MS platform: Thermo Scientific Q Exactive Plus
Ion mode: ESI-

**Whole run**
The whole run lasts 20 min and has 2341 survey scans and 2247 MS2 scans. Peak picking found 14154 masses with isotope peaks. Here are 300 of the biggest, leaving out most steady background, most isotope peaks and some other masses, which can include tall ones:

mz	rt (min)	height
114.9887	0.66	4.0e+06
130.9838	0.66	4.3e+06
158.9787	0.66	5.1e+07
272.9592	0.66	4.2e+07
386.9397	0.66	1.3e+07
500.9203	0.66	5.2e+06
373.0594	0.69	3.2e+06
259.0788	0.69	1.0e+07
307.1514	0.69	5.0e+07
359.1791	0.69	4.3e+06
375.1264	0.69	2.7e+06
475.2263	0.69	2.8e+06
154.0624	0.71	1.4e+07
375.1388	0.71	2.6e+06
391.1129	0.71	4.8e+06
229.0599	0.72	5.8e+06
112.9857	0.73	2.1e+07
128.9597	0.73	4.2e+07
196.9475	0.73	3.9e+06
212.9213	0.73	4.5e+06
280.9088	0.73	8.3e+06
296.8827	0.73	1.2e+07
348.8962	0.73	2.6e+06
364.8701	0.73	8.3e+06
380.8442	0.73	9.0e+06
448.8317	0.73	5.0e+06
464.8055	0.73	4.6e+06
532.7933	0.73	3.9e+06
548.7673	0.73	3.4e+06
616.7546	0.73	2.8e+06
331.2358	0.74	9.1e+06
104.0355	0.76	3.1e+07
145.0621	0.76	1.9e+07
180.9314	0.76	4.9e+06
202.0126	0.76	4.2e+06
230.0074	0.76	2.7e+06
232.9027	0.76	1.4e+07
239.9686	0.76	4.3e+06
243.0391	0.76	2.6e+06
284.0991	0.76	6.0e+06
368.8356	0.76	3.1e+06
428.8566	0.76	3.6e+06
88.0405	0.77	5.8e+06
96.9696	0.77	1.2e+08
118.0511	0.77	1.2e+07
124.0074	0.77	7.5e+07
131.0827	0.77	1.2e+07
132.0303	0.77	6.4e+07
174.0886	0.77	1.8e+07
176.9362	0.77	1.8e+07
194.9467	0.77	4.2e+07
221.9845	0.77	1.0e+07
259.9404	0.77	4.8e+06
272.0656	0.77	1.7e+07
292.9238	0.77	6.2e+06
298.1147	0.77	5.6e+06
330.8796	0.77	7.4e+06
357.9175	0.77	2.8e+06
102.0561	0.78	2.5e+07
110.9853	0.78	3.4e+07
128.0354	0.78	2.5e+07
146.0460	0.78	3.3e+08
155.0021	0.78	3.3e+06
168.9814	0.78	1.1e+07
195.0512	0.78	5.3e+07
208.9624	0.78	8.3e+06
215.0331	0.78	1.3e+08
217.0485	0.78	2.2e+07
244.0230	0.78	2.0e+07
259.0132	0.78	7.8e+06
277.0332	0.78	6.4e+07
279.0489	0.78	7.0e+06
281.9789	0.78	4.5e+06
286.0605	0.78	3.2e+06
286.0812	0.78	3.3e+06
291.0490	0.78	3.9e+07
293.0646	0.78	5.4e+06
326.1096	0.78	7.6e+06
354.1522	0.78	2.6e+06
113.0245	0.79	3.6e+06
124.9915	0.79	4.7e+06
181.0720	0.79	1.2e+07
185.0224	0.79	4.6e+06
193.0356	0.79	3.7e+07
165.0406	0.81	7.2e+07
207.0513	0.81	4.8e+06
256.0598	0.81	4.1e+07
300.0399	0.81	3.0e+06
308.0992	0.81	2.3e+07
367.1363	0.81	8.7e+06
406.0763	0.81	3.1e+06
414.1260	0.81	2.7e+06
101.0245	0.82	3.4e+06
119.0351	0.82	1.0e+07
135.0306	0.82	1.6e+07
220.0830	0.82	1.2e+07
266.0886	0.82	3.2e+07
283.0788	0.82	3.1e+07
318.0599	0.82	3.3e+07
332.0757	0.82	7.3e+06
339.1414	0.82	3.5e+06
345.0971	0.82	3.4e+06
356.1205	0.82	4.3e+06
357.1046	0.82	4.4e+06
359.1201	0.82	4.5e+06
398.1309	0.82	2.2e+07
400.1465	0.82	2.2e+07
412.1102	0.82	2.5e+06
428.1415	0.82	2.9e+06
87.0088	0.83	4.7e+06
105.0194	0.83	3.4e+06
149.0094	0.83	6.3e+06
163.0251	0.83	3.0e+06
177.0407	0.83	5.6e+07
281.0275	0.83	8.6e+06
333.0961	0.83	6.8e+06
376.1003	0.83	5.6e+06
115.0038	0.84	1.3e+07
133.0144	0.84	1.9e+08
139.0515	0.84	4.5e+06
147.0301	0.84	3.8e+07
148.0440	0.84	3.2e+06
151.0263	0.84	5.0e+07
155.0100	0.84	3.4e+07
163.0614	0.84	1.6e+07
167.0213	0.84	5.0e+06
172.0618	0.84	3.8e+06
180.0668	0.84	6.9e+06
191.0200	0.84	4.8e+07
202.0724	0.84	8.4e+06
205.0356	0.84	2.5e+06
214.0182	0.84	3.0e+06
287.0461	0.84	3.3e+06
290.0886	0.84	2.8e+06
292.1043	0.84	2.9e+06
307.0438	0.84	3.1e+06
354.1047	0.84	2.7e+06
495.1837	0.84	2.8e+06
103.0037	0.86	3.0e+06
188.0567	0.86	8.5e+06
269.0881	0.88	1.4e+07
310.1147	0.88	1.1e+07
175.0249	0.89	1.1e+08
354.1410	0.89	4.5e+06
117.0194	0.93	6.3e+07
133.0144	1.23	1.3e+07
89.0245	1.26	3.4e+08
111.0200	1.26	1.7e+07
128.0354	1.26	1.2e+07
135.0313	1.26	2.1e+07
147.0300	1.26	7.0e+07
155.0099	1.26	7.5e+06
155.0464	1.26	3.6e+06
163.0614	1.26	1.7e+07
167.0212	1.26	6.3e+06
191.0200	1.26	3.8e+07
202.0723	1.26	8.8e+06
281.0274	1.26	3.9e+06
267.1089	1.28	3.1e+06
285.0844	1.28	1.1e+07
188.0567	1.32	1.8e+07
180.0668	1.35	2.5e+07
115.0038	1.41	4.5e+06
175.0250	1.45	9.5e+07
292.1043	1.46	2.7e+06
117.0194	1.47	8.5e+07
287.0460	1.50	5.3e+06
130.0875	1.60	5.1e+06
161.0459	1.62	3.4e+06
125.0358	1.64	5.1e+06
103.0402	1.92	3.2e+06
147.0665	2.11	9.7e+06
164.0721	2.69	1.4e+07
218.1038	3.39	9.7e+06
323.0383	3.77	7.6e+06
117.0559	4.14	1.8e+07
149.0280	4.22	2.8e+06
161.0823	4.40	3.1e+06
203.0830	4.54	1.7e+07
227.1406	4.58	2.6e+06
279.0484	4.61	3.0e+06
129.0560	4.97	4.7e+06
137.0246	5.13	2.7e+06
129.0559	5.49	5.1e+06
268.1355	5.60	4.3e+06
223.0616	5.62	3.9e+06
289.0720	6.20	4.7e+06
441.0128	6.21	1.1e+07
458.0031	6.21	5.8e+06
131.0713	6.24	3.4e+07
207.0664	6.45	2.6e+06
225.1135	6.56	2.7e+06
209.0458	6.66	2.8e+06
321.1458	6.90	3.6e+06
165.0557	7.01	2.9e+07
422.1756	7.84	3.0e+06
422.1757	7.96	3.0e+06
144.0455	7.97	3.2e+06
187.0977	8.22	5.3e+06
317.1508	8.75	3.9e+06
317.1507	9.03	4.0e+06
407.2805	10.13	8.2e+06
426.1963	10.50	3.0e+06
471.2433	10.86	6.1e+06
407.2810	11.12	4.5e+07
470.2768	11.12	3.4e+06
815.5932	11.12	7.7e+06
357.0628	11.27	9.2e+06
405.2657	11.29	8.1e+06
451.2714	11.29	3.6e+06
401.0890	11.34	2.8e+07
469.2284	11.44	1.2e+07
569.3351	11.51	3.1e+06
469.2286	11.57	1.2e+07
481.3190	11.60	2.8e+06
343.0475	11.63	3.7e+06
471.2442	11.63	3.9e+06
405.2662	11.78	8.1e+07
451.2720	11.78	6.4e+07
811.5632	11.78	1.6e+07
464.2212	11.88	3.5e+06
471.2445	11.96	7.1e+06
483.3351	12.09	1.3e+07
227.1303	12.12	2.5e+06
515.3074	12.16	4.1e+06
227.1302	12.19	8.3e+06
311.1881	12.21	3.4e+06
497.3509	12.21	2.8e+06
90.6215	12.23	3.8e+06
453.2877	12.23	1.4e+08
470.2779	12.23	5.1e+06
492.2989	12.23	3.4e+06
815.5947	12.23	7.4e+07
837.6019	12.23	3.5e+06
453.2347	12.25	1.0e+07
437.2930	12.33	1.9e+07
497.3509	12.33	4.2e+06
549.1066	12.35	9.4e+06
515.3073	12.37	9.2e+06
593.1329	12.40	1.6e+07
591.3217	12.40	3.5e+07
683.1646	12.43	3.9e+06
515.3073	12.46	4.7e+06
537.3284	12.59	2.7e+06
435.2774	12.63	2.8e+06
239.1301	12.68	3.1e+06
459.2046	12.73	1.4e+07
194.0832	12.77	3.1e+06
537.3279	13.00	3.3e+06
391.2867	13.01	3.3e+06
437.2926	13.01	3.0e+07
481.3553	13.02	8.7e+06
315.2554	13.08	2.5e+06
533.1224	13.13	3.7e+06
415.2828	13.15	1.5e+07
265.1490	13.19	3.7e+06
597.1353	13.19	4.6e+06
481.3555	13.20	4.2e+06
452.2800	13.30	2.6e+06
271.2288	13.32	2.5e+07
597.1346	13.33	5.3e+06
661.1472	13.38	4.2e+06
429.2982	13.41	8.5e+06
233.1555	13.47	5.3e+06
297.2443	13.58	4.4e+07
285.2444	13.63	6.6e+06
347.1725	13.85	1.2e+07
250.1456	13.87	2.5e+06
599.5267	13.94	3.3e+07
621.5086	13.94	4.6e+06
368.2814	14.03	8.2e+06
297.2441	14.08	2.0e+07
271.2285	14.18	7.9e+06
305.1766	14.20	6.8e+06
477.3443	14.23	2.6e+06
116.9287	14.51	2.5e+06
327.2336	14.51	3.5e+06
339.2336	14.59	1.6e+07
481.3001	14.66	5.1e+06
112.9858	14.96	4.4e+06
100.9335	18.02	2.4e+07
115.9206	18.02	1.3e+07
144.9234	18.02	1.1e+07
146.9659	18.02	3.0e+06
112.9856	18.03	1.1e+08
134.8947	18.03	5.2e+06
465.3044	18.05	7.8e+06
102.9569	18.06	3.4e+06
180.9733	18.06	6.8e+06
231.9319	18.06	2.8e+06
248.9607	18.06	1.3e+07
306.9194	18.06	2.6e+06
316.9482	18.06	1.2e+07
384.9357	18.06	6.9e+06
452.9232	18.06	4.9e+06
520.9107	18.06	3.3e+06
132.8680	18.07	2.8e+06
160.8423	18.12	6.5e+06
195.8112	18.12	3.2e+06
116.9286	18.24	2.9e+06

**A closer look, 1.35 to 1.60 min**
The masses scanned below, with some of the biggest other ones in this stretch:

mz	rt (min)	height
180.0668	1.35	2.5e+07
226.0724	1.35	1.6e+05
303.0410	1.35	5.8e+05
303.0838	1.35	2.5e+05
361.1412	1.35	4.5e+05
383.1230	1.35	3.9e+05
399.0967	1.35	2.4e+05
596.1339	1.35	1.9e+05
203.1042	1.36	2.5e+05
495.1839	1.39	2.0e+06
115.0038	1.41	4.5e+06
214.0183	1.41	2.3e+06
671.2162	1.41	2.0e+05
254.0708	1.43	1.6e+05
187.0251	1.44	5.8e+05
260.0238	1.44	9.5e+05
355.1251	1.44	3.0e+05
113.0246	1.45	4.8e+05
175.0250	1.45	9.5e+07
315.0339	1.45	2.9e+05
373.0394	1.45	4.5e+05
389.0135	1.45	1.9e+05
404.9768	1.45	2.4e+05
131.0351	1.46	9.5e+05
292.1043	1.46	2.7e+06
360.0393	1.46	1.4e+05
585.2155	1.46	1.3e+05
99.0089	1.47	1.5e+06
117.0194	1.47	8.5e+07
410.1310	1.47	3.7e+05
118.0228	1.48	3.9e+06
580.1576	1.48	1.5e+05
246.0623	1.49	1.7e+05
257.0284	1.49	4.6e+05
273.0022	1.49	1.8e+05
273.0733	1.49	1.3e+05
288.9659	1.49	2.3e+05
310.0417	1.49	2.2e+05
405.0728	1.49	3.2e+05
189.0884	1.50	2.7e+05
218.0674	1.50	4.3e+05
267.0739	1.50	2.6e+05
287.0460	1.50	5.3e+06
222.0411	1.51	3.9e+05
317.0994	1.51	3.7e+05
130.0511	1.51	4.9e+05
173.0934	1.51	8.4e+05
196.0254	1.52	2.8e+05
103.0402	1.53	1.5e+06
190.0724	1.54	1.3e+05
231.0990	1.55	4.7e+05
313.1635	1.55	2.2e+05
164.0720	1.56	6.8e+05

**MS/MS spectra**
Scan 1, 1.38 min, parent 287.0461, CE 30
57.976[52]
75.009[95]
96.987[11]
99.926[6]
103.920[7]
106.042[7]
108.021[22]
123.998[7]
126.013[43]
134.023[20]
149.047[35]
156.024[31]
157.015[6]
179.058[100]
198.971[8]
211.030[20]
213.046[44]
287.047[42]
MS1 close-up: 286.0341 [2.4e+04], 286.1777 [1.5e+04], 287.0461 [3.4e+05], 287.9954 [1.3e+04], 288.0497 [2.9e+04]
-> Ion C9H11N4O5S-, likely [M-H]- of C9H12N4O5S; structure open. Confidence 0.97.
Ranked candidates for C9H12N4O5S [M-H]-:
  Nc1nc(C(=NOCC(=O)O)C(=O)NCCO)cs1 (in silico) (18%)
  not listed (82%)
Annotated peaks:
  57.976 CNS-
  75.009 C2H3O3-
  96.987 C3HN2S-
  106.042 C5H4N3-
  108.021 C4H2N3O-
  123.998 C4H2N3S-
  126.013 C4H4N3S-
  149.047 C6H5N4O-
  156.024 C5H6N3OS-
  157.015 C6H5O5-
  179.058 C7H7N4O2-
  211.030 C7H7N4O2S- (loss of C2H4O3)
  213.046 C7H9N4O2S- (loss of C2H2O3)
  287.047 precursor

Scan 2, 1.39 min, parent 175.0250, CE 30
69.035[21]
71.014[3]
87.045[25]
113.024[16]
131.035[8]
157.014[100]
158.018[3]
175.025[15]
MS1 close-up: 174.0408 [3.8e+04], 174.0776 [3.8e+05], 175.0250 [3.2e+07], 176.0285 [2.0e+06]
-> Tricarballylic acid, C6H8O6, [M-H]-, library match (level 2). SMILES O=C(O)CC(CC(=O)O)C(=O)O No standard was run, so an isomer is possible.
Annotated peaks:
  69.035 C4H5O-
  71.014 C3H3O2-
  87.045 C4H7O2- (loss of C2O4)
  113.024 C5H5O3- (loss of CH2O3)
  131.035 C5H7O4- (loss of CO2)
  157.014 C6H5O5- (loss of H2O)
  175.025 precursor

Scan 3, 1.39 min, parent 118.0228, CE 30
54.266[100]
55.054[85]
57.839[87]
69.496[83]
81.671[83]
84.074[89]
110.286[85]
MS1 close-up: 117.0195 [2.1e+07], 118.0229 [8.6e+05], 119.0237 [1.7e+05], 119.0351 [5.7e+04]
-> Ion formula probably C4H5O4-. The selected precursor is its M+1 isotope peak.

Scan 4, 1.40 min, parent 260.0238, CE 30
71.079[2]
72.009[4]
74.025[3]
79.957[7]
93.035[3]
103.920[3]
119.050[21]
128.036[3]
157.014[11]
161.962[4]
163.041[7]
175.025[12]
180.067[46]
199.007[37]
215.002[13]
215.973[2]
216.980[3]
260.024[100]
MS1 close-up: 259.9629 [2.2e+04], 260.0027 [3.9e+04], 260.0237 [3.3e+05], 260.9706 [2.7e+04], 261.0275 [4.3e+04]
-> Composition C9H10NO6S-; not identified further. Confidence 1.00.
Annotated peaks:
  72.009 C2H2NO2-
  74.025 C2H4NO2-
  93.035 C6H5O-
  119.050 C8H7O-
  128.036 C5H6NO3-
  157.014 C6H5O5-
  163.041 C9H7O3- (loss of H3NO3S)
  175.025 C6H7O6- (loss of C3H3NS)
  180.067 C9H10NO3- (loss of SO3)
  199.007 C8H7O4S- (loss of CH3NO2)
  215.002 C8H7O5S- (loss of CH3NO)
  216.980 C7H5O6S- (loss of C2H5N)
  260.024 precursor

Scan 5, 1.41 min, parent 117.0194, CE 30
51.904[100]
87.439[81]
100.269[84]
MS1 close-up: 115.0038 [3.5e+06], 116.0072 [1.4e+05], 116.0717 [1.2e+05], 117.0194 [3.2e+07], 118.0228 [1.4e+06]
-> Composition C4H5O4-; not identified further. This ion alone may not settle the call. Much of the strong signal is not assigned to this ion.

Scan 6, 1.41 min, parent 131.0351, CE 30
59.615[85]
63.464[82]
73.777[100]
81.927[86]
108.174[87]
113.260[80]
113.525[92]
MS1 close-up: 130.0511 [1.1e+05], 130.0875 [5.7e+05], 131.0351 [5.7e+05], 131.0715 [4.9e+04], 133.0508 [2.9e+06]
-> Composition C5H7O4-; not identified further. This scan alone may not settle the call. Much of the strong signal is not assigned to this ion.

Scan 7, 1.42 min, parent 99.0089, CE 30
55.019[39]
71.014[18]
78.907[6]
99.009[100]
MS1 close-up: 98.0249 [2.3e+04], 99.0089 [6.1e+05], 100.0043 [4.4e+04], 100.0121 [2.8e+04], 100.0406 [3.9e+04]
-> Composition C4H3O3-; not identified further. May be an in-source fragment. Confidence 1.00.
Annotated peaks:
  55.019 C3H3O- (loss of CO2)
  71.014 C3H3O2- (loss of CO)
  99.009 precursor

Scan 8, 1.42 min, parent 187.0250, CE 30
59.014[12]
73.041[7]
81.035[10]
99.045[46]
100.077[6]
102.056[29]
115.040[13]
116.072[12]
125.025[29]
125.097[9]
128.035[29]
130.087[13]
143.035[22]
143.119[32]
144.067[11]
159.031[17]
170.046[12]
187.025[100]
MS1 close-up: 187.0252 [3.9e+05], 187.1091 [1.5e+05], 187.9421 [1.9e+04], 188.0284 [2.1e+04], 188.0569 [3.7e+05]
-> Ion C7H7O6-, likely [M-H]- of C7H8O6; structure open.

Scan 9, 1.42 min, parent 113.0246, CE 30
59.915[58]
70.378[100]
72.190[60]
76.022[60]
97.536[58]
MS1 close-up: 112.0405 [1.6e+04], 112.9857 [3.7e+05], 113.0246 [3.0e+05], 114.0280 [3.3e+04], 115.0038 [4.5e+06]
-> Appears at about the same time as scan 2, which has this ion among its fragments, so it may be a piece formed before the scan. Without that clue: Ion formula probably C5H5O3-. May be an in-source fragment. Much of the strong signal is not assigned to this ion. The spectrum may be mixed.

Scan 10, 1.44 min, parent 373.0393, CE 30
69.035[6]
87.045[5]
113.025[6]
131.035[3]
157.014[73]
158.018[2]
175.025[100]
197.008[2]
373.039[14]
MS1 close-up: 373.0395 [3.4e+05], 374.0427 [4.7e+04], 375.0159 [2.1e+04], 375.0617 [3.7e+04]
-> Appears at about the same time as scan 2, and together they fit one molecule, C6H8O6, as [M-H]- there and [2M+Na-2H]- here. From this scan alone: Tentative formulas, best first: C18H13O7S-, score 0.43. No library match.

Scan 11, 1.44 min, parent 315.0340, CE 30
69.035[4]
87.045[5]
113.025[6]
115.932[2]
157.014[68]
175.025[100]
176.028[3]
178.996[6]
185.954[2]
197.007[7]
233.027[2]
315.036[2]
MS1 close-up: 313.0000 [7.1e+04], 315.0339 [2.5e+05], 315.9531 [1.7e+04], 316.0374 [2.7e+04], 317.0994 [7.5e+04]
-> Possibly a dimer of the ion at 157.014. No confident formula. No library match.

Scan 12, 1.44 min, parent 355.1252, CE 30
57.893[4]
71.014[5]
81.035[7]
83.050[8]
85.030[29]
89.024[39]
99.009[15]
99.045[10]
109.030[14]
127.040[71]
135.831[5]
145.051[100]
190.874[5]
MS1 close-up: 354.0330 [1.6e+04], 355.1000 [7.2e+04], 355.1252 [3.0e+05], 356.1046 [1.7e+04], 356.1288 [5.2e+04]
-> Ion formula probably C13H23O11-. Confidence 0.58.
Annotated peaks:
  71.014 C3H3O2-
  81.035 C5H5O-
  83.050 C5H7O-
  85.030 C4H5O2-
  89.024 C3H5O3-
  99.009 C4H3O3-
  99.045 C5H7O2-
  109.030 C6H5O2-
  127.040 C6H7O3-
  145.051 C6H9O4-

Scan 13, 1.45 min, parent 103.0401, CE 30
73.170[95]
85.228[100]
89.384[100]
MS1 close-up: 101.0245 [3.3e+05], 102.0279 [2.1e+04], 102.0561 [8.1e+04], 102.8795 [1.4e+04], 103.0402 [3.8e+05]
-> Ion formula probably C4H7O3-. This scan alone may not settle the call. Much of the strong signal is not assigned to this ion.

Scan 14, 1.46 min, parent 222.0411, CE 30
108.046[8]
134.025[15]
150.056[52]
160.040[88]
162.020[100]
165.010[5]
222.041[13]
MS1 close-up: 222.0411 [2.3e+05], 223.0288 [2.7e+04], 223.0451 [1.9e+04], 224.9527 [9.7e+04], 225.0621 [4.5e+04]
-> Composition C10H8NO5-; not identified further. Confidence 1.00.
Annotated peaks:
  108.046 C6H6NO-
  134.025 C7H4NO2- (loss of C3H4O3)
  150.056 C8H8NO2- (loss of C2O3)
  160.040 C9H6NO2- (loss of CH2O3)
  222.041 precursor

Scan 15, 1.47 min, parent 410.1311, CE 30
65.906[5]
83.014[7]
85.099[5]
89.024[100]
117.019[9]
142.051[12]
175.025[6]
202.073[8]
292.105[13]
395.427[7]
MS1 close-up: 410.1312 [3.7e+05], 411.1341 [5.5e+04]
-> Ion formula probably C15H24NO12-. Confidence 0.76.
Annotated peaks:
  83.014 C4H3O2-
  89.024 C3H5O3-
  117.019 C4H5O4-
  142.051 C6H8NO3-
  175.025 C6H7O6-
  292.105 C11H18NO8-

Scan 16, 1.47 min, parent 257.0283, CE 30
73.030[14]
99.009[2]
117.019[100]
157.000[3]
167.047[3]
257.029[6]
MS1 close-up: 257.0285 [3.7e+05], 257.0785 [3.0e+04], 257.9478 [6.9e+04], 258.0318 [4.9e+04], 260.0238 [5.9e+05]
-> Ion C8H10NaO8-, likely [M+Na-2H]- of C8H12O8; structure open. This ion alone may not settle the call. Confidence 0.83.
Annotated peaks:
  73.030 C3H5O2-
  117.019 C4H5O4-
  257.029 precursor

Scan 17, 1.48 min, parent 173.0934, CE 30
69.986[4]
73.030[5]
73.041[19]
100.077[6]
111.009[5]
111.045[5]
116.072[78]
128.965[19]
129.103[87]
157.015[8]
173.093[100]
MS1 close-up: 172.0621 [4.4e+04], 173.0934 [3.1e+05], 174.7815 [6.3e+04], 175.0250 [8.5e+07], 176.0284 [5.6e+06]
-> Tentatively Gly-Val, CC(C)C(NC(=O)CN)C(=O)O or a related isomer (C7H14N2O3, [M-H]-). Confidence 0.54.
Annotated peaks:
  73.030 C3H5O2-
  73.041 C2H5N2O-
  100.077 C5H10NO- (loss of C2H3NO2)
  111.045 C6H7O2- (loss of CH6N2O)
  116.072 C5H10NO2- (loss of C2H3NO)
  129.103 C6H13N2O- (loss of CO2)
  173.093 precursor

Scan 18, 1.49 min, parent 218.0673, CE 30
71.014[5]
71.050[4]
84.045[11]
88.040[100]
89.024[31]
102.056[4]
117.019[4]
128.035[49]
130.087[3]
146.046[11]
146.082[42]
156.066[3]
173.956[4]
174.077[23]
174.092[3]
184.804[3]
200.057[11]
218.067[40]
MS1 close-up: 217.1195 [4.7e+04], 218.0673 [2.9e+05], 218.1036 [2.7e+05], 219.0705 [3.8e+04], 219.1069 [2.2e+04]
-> Composition C8H12NO6-; not identified further. Confidence 1.00.
Annotated peaks:
  71.014 C3H3O2-
  71.050 C4H7O-
  84.045 C4H6NO-
  88.040 C3H6NO2-
  89.024 C3H5O3-
  117.019 C4H5O4-
  128.035 C5H6NO3- (loss of C3H6O3)
  146.046 C5H8NO4- (loss of C3H4O2)
  146.082 C6H12NO3- (loss of C2O3)
  174.077 C7H12NO4- (loss of CO2)
  200.057 C8H10NO5- (loss of H2O)
  218.067 precursor

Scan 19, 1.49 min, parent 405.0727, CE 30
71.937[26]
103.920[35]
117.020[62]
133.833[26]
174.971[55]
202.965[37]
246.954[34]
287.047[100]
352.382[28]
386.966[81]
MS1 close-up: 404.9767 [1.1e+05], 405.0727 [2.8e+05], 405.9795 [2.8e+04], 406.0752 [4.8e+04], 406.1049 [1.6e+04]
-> Likely inorganic or metal-containing ion. Confidence 0.65.

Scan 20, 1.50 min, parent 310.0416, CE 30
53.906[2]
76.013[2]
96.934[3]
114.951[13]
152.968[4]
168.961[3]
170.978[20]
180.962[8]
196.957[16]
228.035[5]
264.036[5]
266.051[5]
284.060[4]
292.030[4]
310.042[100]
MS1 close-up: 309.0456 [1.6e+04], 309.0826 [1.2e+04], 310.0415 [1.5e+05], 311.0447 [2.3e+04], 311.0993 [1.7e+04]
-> Likely inorganic or metal-containing ion. Confidence 0.80.

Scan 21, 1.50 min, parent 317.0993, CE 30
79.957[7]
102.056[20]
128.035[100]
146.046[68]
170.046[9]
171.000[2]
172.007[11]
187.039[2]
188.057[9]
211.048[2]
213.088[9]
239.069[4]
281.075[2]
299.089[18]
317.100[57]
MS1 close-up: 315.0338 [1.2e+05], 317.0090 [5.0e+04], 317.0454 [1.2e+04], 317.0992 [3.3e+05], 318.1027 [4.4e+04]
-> Ion C12H17N2O8-, likely [M-H]- of C12H18N2O8; structure open. Confidence 1.00.
Ranked candidates for C12H18N2O8 [M-H]-:
  CC(=O)NC(CCC(=O)NC(CCC(=O)O)C(=O)O)C(=O)O (in silico) (14%)
  CC(=O)NC(CCC(=O)O)C(=O)NC(CCC(=O)O)C(=O)O (9%)
  not listed (77%)
Annotated peaks:
  102.056 C4H8NO2-
  128.035 C5H6NO3-
  146.046 C5H8NO4-
  170.046 C7H8NO4-
  188.057 C7H10NO5-
  213.088 C9H13N2O4-
  299.089 C12H15N2O7- (loss of H2O)
  317.100 precursor

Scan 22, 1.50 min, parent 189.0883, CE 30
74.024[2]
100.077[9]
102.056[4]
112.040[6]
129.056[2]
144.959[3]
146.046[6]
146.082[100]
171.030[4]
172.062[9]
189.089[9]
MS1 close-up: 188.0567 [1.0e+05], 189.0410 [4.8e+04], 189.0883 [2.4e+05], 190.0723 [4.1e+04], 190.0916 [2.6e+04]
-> Ion C7H13N2O4-, likely [M-H]- of C7H14N2O4; structure open. Confidence 0.97.
Annotated peaks:
  100.077 C5H10NO- (loss of C2H3NO3)
  112.040 C5H6NO2- (loss of C2H7NO2)
  146.046 C5H8NO4- (loss of C2H5N)
  146.082 C6H12NO3- (loss of HNCO)
  172.062 C7H10NO4- (loss of NH3)
  189.089 precursor

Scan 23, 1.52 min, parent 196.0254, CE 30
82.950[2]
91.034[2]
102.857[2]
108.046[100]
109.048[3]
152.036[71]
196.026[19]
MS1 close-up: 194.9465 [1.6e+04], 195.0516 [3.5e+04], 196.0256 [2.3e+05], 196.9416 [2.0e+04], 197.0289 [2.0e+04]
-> Ion C8H6NO5-, likely [M-H]- of C8H7NO5; structure open. Confidence 0.93.
Ranked candidates for C8H7NO5 [M-H]-:
  Ichiba acid, Cc1ncc(C(=O)O)c(C(=O)O)c1O (22%)
  not listed (78%)
Annotated peaks:
  108.046 C6H6NO- (loss of C2O4)
  152.036 C7H6NO3- (loss of CO2)
  196.026 precursor

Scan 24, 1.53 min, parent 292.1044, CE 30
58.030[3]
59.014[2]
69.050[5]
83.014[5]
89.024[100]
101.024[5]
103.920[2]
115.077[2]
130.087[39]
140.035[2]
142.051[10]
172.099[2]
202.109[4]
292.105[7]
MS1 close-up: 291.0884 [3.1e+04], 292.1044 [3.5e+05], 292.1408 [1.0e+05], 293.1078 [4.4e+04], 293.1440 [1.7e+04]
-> Tentatively N-Acetylmuramic Acid, CC(=O)NC1C(O)OC(CO)C(O)C1OC(C)C(=O)O or a related isomer (C11H19NO8, [M-H]-). Confidence 0.65.
Ranked candidates for C11H19NO8 [M-H]-:
  N-Acetylmuramic Acid, CC(=O)NC1C(O)OC(CO)C(O)C1OC(C)C(=O)O (72%)
  CC(=O)OC1OC(CO)C(O)C(OC(C)C(=O)O)C1N (8%)
  CC(=O)NC1C(O)OC(CO)C(O)C1OCCC(=O)O (3%)
  CC(=O)NC1C(O)OC(CO)C(O)C1OC(=O)C(C)O (3%)
  not listed (14%)
Annotated peaks:
  83.014 C4H3O2-
  89.024 C3H5O3-
  101.024 C4H5O3-
  130.087 C6H12NO2-
  142.051 C6H8NO3-
  292.105 precursor

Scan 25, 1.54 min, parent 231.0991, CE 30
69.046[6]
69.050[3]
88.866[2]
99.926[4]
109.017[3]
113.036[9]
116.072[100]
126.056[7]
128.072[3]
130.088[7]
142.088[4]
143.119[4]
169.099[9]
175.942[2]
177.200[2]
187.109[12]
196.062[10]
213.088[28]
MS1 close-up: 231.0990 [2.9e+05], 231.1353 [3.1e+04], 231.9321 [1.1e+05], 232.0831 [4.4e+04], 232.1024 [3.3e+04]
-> Likely Aspartyl-Valine, CC(C)C(NC(=O)C(N)CC(=O)O)C(=O)O or a close isomer (C9H16N2O5, [M-H]-). Confidence 0.78.
Annotated peaks:
  69.046 C3H5N2-
  113.036 C4H5N2O2-
  116.072 C5H10NO2-
  126.056 C6H8NO2-
  130.088 C6H12NO2-
  142.088 C7H12NO2- (loss of C2H3NO3)
  169.099 C8H13N2O2- (loss of CH2O3)
  187.109 C8H15N2O3- (loss of CO2)
  196.062 C9H10NO4- (loss of H2O + NH3)
  213.088 C9H13N2O4- (loss of H2O)

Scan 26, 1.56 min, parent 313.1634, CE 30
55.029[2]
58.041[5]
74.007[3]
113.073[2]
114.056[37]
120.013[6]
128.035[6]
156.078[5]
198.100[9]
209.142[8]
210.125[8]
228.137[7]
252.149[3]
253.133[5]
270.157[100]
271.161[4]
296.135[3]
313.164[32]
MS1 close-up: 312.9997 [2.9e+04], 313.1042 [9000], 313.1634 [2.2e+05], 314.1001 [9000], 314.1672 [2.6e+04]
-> Ion C12H21N6O4-, likely [M-H]- of C12H22N6O4; structure open. Confidence 0.98.
Ranked candidates for C12H22N6O4 [M-H]-:
  N=C(N)NCCCC(NC(N)=O)C(=O)N1CCCC1C(=O)O (in silico) (10%)
  not listed (90%)
Annotated peaks:
  114.056 C5H8NO2-
  128.035 C5H6NO3-
  156.078 C6H10N3O2-
  198.100 C7H12N5O2-
  209.142 C10H17N4O-
  210.125 C10H16N3O2-
  270.157 C11H20N5O3- (loss of HNCO)
  313.164 precursor

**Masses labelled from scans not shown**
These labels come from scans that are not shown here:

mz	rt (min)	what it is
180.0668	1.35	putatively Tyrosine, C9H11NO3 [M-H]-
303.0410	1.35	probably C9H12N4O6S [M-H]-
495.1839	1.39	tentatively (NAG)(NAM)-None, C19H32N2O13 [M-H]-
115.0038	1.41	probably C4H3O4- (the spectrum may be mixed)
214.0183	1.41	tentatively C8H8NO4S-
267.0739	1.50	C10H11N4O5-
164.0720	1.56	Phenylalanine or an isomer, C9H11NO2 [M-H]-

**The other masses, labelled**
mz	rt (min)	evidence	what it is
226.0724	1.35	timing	probably [M+HCOO]- of the molecule that gives 180.0668 (putatively Tyrosine)
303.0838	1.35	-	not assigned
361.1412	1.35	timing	probably [2M-H]- of the molecule that gives 180.0668 (putatively Tyrosine)
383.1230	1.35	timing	probably [2M+Na-2H]- of the molecule that gives 180.0668 (putatively Tyrosine)
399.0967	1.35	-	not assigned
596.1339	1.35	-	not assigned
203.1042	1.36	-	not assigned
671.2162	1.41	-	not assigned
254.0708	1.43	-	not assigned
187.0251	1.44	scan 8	probably C7H8O6 [M-H]-
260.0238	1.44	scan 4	C9H10NO6S-
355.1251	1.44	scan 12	tentatively C13H23O11-
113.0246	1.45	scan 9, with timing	C5H5O3-, probably an in-source fragment of the molecule that gives 175.0250 (putatively Tricarballylic acid)
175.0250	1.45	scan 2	putatively Tricarballylic acid, C6H8O6 [M-H]-
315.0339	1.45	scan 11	not assigned
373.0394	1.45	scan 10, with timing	probably [2M+Na-2H]- of the molecule that gives 175.0250 (putatively Tricarballylic acid)
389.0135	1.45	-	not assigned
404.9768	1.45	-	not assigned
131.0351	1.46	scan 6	probably C5H7O4- (the spectrum may be mixed)
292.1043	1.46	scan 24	tentatively N-Acetylmuramic Acid or an isomer, C11H19NO8 [M-H]-
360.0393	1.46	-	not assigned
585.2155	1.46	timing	probably [2M-H]- of the molecule that gives 292.1043 (tentatively N-Acetylmuramic Acid or an isomer)
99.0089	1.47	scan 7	C4H3O3-
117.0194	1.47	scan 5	probably C4H5O4- (the spectrum may be mixed)
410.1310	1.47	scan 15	tentatively C15H24NO12-
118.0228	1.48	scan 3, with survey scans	probably an isotope peak of 117.0194
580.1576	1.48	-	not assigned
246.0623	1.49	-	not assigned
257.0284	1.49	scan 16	probably C8H12O8 [M+Na-2H]-
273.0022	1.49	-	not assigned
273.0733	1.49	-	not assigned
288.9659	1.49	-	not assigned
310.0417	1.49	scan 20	probably an inorganic or metal-containing ion
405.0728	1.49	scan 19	probably an inorganic or metal-containing ion
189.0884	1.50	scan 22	probably C7H14N2O4 [M-H]-
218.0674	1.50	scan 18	C8H12NO6-
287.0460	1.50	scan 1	probably C9H12N4O5S [M-H]-
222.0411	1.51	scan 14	C10H8NO5-
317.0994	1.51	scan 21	probably C12H18N2O8 [M-H]-
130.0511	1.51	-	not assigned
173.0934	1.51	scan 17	tentatively Gly-Val or an isomer, C7H14N2O3 [M-H]-
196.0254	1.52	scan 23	probably C8H7NO5 [M-H]-
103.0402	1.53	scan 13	tentatively C4H7O3- (the spectrum may be mixed)
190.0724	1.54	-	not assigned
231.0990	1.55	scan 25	likely Aspartyl-Valine or an isomer, C9H16N2O5 [M-H]-
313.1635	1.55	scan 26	probably C12H22N6O4 [M-H]-

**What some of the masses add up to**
- At 1.35 min, 4 masses probably come from one molecule, putatively Tyrosine (C9H11NO3): 180.0668 [M-H]-, 226.0724 [M+HCOO]-, 361.1412 [2M-H]- and 383.1230 [2M+Na-2H]-.
- At 1.45 min, 3 masses probably come from one molecule, putatively Tricarballylic acid (C6H8O6): 175.0250 [M-H]-, 373.0394 [2M+Na-2H]- and 113.0246 fragment.
- At 1.46 min, 2 masses probably come from one molecule, tentatively N-Acetylmuramic Acid or an isomer (C11H19NO8): 292.1043 [M-H]- and 585.2155 [2M-H]-.